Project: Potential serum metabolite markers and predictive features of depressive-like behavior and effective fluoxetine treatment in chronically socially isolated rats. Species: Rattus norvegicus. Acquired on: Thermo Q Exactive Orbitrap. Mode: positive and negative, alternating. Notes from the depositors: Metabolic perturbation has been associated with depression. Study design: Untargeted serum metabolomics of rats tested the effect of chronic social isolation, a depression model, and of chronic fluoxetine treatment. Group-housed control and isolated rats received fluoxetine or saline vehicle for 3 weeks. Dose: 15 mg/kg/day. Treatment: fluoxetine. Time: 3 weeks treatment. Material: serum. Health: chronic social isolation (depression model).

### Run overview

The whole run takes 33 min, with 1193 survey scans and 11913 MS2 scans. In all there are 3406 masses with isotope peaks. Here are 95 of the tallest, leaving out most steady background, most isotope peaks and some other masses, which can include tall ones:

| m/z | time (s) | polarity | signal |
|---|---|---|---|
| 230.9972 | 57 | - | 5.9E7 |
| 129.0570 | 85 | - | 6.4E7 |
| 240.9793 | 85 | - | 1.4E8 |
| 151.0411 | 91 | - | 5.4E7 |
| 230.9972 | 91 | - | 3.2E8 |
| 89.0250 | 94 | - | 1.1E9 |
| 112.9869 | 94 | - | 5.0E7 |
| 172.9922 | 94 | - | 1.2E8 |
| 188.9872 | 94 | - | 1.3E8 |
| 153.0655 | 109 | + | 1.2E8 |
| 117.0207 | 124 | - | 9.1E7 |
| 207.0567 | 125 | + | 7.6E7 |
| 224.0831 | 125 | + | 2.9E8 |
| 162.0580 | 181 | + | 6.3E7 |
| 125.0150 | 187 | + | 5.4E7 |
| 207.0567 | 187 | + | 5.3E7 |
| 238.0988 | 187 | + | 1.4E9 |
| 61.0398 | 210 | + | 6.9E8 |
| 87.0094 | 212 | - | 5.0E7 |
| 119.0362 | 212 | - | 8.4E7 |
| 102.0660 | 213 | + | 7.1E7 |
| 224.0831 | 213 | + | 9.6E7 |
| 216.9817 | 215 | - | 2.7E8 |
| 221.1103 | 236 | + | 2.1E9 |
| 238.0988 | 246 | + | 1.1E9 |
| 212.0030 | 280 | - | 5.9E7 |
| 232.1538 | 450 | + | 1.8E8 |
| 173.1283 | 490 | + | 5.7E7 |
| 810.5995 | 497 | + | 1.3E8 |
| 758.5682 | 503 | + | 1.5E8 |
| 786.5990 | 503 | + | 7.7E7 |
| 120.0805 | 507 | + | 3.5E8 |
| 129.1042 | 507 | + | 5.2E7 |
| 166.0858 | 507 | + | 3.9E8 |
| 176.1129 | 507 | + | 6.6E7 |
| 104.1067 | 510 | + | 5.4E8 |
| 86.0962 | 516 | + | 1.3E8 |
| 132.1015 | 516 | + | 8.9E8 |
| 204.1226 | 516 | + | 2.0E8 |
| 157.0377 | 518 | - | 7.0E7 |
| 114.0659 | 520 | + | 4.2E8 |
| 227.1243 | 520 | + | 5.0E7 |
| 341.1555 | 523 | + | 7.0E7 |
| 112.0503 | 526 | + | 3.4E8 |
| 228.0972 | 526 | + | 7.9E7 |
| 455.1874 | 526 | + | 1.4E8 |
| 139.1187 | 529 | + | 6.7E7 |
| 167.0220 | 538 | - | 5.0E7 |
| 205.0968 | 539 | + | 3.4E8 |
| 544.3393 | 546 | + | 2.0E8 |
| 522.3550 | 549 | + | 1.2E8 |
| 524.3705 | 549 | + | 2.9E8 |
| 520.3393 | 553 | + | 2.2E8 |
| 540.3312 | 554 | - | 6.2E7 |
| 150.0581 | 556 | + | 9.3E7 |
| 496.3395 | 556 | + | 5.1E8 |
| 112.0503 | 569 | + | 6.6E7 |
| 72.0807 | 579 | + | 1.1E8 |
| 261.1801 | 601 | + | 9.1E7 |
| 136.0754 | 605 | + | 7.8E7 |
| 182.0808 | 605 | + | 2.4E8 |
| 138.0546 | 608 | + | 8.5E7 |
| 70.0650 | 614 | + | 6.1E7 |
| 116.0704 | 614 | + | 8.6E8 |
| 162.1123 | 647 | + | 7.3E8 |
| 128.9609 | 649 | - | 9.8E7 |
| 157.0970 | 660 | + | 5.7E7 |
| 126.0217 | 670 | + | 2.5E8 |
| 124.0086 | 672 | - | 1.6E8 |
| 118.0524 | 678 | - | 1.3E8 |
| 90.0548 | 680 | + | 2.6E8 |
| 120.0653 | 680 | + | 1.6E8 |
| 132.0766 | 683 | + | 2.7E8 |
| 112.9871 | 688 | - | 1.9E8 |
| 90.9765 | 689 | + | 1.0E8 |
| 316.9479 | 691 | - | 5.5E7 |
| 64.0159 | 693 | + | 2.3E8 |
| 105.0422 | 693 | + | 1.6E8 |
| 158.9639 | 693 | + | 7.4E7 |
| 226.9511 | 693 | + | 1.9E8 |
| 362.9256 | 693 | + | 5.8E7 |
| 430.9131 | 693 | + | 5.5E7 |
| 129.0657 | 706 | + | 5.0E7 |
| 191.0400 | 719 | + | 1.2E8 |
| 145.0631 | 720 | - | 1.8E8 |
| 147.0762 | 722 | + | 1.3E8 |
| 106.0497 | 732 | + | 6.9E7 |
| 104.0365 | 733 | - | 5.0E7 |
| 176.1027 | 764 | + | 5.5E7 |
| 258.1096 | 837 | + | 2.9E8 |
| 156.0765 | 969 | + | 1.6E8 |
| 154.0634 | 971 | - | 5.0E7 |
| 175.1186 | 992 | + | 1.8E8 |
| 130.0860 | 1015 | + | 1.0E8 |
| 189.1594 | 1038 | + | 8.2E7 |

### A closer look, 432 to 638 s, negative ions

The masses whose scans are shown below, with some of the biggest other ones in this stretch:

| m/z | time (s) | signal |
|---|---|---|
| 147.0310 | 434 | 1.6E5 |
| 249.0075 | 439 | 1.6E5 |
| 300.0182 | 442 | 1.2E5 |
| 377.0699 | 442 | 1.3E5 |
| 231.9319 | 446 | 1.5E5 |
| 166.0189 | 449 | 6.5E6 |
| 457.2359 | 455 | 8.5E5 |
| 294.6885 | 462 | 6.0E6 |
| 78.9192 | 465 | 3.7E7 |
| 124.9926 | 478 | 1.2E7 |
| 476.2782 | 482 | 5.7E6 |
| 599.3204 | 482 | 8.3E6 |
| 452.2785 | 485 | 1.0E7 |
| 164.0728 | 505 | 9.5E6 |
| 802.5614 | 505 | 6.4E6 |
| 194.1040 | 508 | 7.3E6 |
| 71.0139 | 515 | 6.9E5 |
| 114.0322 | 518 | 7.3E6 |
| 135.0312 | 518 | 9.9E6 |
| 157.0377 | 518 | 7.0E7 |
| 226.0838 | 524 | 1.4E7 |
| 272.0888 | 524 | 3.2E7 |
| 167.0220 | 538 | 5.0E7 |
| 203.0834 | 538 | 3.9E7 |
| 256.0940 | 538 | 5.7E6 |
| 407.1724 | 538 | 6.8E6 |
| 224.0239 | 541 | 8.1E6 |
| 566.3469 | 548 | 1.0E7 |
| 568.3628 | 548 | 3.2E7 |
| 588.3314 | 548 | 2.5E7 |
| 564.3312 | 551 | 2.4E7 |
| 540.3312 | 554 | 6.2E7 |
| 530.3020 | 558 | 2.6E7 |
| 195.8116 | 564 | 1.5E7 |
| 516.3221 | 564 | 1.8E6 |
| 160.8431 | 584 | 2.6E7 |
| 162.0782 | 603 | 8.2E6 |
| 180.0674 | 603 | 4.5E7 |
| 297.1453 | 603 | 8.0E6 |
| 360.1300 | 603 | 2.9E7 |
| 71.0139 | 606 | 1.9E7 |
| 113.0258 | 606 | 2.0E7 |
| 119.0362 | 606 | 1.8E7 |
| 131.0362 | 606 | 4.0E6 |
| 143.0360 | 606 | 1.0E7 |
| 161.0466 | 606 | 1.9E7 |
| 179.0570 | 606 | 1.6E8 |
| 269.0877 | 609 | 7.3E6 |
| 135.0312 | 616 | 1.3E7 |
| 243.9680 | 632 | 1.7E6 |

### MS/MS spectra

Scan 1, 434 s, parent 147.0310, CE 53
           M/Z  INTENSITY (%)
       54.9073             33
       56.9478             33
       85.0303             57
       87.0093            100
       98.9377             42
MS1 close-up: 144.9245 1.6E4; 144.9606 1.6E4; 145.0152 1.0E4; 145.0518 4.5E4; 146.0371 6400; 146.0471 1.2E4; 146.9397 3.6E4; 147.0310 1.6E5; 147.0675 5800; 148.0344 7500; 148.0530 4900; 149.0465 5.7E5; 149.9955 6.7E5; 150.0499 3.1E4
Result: Best ion formula, uncertain: C6H3N4O-. This scan alone may not settle the call. Some main peaks are unassigned, so the spectrum may be mixed.

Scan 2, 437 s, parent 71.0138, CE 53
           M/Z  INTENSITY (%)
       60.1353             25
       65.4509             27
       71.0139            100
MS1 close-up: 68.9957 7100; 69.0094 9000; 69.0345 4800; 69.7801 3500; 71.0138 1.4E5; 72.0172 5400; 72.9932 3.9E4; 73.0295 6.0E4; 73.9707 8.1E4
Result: Best ion formula, uncertain: C3H3O2-. May be an in-source fragment.

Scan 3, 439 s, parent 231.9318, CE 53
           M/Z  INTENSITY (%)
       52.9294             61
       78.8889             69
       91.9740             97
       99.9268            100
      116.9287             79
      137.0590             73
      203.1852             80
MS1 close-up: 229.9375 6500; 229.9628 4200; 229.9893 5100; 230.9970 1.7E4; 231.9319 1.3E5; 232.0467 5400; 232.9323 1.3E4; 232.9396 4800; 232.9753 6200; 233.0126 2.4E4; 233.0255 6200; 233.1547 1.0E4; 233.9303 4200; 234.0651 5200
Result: Likely inorganic or metal-containing ion. (p = 0.65)

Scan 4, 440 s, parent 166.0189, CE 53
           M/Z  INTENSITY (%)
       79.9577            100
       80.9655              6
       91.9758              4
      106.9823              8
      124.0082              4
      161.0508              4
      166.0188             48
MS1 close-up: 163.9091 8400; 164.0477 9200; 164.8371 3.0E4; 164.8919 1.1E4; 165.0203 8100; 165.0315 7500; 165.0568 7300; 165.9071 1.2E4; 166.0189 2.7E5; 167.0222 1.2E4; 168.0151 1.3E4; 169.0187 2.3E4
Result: Likely inorganic or metal-containing ion. (p = 0.80)

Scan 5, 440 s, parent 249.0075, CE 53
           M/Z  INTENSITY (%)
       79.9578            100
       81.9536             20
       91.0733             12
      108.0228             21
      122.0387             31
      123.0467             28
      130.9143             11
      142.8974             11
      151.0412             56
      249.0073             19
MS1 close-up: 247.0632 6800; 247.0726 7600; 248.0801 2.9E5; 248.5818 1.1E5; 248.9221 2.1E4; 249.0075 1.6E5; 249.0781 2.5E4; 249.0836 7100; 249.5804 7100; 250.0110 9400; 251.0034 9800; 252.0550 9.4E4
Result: Likely formula C8H10O7S ([M-H]-, ion C8H9O7S-). (p = 0.82) Class: Organic sulfuric acids and derivatives. The spectrum may be mixed.
Possible structures for C8H10O7S [M-H]- (probability):
O=S(=O)(O)Oc1cc(C(O)CO)ccc1O (in silico) (14%)
3,4-Dihydroxyphenylglycol O-sulfate, O=S(=O)(O)Oc1ccc(C(O)CO)cc1O (10%)
something else (76%)
Fragment ions:
108.0228: C6H4O2-•
122.0387: C7H6O2-•
151.0412: C8H7O3-
249.0073: C8H9O7S- precursor

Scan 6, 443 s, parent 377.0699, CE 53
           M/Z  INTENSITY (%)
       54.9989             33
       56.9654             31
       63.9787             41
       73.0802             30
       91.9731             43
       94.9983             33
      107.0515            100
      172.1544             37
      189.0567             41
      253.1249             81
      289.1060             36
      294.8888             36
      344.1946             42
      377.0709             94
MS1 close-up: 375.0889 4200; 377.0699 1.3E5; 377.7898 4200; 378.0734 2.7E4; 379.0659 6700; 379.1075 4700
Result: Likely formula C18H18O7S ([M-H]-, ion C18H17O7S-). (p = 0.91). Class: Furanoid lignans. This scan alone may not settle the call.
Possible structures for C18H18O7S [M-H]- (probability):
Enterolactone 3''-sulfate, O=C1OCC(Cc2cccc(OS(=O)(=O)O)c2)C1Cc1cccc(O)c1 (29%)
Enterolactone 3'-sulfate, O=C1OCC(Cc2cccc(O)c2)C1Cc1cccc(OS(=O)(=O)O)c1 (14%)
something else (57%)
Fragment ions:
107.0515: C7H7O-
189.0567: C11H9O3-
253.1249: C17H17O2-
377.0709: C18H17O7S- precursor

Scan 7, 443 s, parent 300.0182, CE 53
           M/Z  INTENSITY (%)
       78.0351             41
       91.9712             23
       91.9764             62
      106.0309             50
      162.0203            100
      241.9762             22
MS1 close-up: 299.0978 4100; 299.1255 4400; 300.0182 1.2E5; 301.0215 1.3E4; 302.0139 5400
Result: Best ion formula, uncertain: C11H10NO7S-. (p = 0.64).
Fragment ions:
78.0351: C5H4N-
106.0309: C6H4NO-

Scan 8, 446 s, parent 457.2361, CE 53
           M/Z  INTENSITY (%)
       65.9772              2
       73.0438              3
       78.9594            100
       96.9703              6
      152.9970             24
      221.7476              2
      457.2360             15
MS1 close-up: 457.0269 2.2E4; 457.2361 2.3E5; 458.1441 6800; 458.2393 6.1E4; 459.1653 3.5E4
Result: A weak lead: LPA 20:4, C23H39O7P, [M-H]-. This scan alone may not settle the call. (p = 0.56).
Fragment ions:
78.9594: O3P-
96.9703: H2O4P-
152.9970: C3H6O5P-
457.2360: C23H38O7P- precursor

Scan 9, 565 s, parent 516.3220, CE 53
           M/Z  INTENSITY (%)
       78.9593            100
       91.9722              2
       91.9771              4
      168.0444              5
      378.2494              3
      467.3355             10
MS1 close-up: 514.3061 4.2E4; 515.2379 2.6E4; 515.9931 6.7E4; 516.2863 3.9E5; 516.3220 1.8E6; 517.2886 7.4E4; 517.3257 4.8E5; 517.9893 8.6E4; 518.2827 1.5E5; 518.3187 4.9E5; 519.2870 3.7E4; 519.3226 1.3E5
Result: Ranked ion formulas (unconfirmed): C24H52ClNO6P-, score 0.15.

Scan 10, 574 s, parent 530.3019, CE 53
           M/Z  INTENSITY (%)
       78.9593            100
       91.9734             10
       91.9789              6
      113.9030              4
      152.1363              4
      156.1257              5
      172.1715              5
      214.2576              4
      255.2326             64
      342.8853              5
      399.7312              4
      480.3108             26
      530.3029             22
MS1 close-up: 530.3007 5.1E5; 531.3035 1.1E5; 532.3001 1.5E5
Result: Likely the lipid LPC 16:0 (C24H50NO7P, [M+Cl]-). (p = 0.79).
Fragment ions:
172.1715: C10H22NO-
530.3029: C24H50ClNO7P- precursor

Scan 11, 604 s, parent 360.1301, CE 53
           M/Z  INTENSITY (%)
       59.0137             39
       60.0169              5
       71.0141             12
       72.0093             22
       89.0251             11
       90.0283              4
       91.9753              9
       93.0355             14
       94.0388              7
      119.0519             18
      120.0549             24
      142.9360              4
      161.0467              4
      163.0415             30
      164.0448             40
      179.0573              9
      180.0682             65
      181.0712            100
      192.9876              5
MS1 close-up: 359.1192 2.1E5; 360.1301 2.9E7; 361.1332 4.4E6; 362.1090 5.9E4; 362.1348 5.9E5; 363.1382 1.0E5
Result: Precursor loses C6H12O6 to 180.0682.

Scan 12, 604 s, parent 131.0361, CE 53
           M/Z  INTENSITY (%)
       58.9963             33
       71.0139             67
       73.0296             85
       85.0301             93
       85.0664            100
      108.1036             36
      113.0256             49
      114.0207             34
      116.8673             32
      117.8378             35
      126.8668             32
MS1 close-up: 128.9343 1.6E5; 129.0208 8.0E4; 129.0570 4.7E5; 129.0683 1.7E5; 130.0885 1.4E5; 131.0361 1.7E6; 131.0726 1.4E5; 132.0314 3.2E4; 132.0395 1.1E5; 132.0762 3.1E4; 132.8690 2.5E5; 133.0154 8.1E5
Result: Best ion formula, uncertain: C6H3N4-. This spectrum alone may not be enough to confirm it. Some main peaks are unassigned, so the spectrum may be mixed.

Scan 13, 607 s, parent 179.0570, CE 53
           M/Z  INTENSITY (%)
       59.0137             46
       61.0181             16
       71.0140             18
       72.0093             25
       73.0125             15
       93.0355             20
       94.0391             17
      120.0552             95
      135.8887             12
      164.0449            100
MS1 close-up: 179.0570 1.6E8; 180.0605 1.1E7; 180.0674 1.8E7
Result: Best ion formula, uncertain: C7H7N4O2-. This scan alone may not settle the call. Some main peaks are unassigned, so the spectrum may be mixed.

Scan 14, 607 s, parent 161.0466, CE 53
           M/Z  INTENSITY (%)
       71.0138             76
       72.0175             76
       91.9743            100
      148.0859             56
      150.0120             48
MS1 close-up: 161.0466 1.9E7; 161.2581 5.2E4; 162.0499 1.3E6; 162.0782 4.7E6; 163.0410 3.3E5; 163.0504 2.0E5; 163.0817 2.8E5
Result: Best ion formula, uncertain: C7H5N4O-. Another ion of the same compound would help confirm this. Some main peaks are unassigned, so the spectrum may be mixed.

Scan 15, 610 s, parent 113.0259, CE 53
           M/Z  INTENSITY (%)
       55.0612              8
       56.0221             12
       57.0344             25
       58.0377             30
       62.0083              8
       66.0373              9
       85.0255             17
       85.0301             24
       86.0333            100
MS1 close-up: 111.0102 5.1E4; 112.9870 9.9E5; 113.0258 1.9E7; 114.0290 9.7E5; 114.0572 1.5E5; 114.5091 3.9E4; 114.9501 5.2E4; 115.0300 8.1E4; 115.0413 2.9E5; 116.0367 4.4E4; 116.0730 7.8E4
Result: Unassigned.

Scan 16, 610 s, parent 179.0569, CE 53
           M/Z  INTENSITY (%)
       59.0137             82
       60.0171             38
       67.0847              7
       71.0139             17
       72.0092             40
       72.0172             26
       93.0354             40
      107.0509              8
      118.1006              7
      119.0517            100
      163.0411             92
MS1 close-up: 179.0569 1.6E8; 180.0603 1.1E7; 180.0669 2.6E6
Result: Best ion formula, uncertain: C7H7N4O2-. This scan alone may not settle the call. Some main peaks are unassigned, so the spectrum may be mixed.

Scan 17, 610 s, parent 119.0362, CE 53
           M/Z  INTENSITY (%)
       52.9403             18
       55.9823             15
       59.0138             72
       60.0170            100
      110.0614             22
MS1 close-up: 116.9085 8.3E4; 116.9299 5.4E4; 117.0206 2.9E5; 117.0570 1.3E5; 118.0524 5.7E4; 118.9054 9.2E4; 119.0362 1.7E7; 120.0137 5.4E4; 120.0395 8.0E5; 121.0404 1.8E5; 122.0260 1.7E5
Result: Best ion formula, uncertain: C5H3N4-. Some main peaks are unassigned, so the spectrum may be mixed.

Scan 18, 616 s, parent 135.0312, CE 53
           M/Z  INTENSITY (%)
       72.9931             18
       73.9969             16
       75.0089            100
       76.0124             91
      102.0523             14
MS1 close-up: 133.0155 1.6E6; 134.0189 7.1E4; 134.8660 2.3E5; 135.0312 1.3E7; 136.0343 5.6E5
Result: Best ion formula, uncertain: C4H7O5-. Some main peaks are unassigned, so the spectrum may be mixed.

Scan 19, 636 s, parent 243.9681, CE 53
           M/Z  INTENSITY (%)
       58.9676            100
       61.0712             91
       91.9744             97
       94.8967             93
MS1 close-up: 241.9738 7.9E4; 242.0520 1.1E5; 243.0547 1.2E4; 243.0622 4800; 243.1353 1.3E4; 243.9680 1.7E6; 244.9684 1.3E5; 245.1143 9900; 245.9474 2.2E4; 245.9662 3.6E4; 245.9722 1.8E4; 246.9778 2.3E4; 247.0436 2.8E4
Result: Likely inorganic or metal-containing ion. (p = 0.65)

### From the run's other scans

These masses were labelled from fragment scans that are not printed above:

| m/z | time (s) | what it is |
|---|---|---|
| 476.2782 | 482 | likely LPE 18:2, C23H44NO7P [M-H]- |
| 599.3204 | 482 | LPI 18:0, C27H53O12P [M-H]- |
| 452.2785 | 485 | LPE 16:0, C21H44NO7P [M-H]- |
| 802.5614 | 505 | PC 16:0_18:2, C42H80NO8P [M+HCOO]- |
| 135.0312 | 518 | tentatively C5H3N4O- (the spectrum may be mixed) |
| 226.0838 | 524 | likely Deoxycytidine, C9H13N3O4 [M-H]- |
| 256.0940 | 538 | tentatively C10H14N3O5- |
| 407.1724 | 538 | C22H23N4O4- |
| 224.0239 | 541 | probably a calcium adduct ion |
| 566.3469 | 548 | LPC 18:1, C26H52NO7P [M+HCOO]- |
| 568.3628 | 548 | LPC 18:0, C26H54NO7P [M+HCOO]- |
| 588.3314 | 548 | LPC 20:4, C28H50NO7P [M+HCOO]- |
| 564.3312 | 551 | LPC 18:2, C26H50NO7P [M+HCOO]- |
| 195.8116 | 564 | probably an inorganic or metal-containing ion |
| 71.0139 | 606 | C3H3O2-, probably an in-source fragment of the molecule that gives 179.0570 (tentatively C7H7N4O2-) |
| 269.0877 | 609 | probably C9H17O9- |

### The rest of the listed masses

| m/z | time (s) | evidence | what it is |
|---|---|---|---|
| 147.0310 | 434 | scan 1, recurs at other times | tentatively C6H3N4O- (the spectrum may be mixed) (perhaps background, or a peak's tail) |
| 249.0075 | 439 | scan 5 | probably C8H10O7S [M-H]- (the spectrum may be mixed) |
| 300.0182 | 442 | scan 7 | tentatively C11H10NO7S- |
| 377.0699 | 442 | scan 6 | probably C18H18O7S [M-H]- |
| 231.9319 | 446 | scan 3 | probably an inorganic or metal-containing ion |
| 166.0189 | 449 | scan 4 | probably an inorganic or metal-containing ion |
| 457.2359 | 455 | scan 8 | tentatively LPA 20:4, C23H39O7P [M-H]- |
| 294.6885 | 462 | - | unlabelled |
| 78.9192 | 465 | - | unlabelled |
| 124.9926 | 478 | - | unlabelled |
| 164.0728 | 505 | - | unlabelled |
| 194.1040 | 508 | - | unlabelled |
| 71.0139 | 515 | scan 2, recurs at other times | tentatively C3H3O2- (perhaps background, or a peak's tail) |
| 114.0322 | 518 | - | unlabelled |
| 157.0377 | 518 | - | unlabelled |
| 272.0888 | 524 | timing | probably [M+HCOO]- of the molecule that gives 226.0838 (likely Deoxycytidine) |
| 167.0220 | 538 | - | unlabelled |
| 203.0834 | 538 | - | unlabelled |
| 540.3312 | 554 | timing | probably [M+HCOO]- of the molecule that gives 530.3020 (likely LPC 16:0) |
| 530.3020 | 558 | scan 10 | likely LPC 16:0, C24H50NO7P [M+Cl]- |
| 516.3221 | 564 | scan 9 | unlabelled |
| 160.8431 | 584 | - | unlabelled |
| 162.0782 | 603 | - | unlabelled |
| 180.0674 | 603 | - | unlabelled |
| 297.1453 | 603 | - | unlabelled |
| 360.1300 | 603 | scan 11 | unlabelled |
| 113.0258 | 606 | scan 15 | unlabelled |
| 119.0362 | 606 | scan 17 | tentatively C5H3N4- (the spectrum may be mixed) |
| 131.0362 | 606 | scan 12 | tentatively C6H3N4- (the spectrum may be mixed) |
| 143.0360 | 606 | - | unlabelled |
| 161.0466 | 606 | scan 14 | tentatively C7H5N4O- (the spectrum may be mixed) |
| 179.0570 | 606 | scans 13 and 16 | tentatively C7H7N4O2- (the spectrum may be mixed) |
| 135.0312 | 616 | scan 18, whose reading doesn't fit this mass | unlabelled |
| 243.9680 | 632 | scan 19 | probably an inorganic or metal-containing ion |

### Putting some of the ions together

- At 524 s, 2 masses probably come from one molecule, likely Deoxycytidine (C9H13N3O4): 226.0838 [M-H]- and 272.0888 [M+HCOO]-.
- At 558 s, 2 masses probably come from one molecule, likely LPC 16:0 (C24H50NO7P): 530.3020 [M+Cl]- and 540.3312 [M+HCOO]-.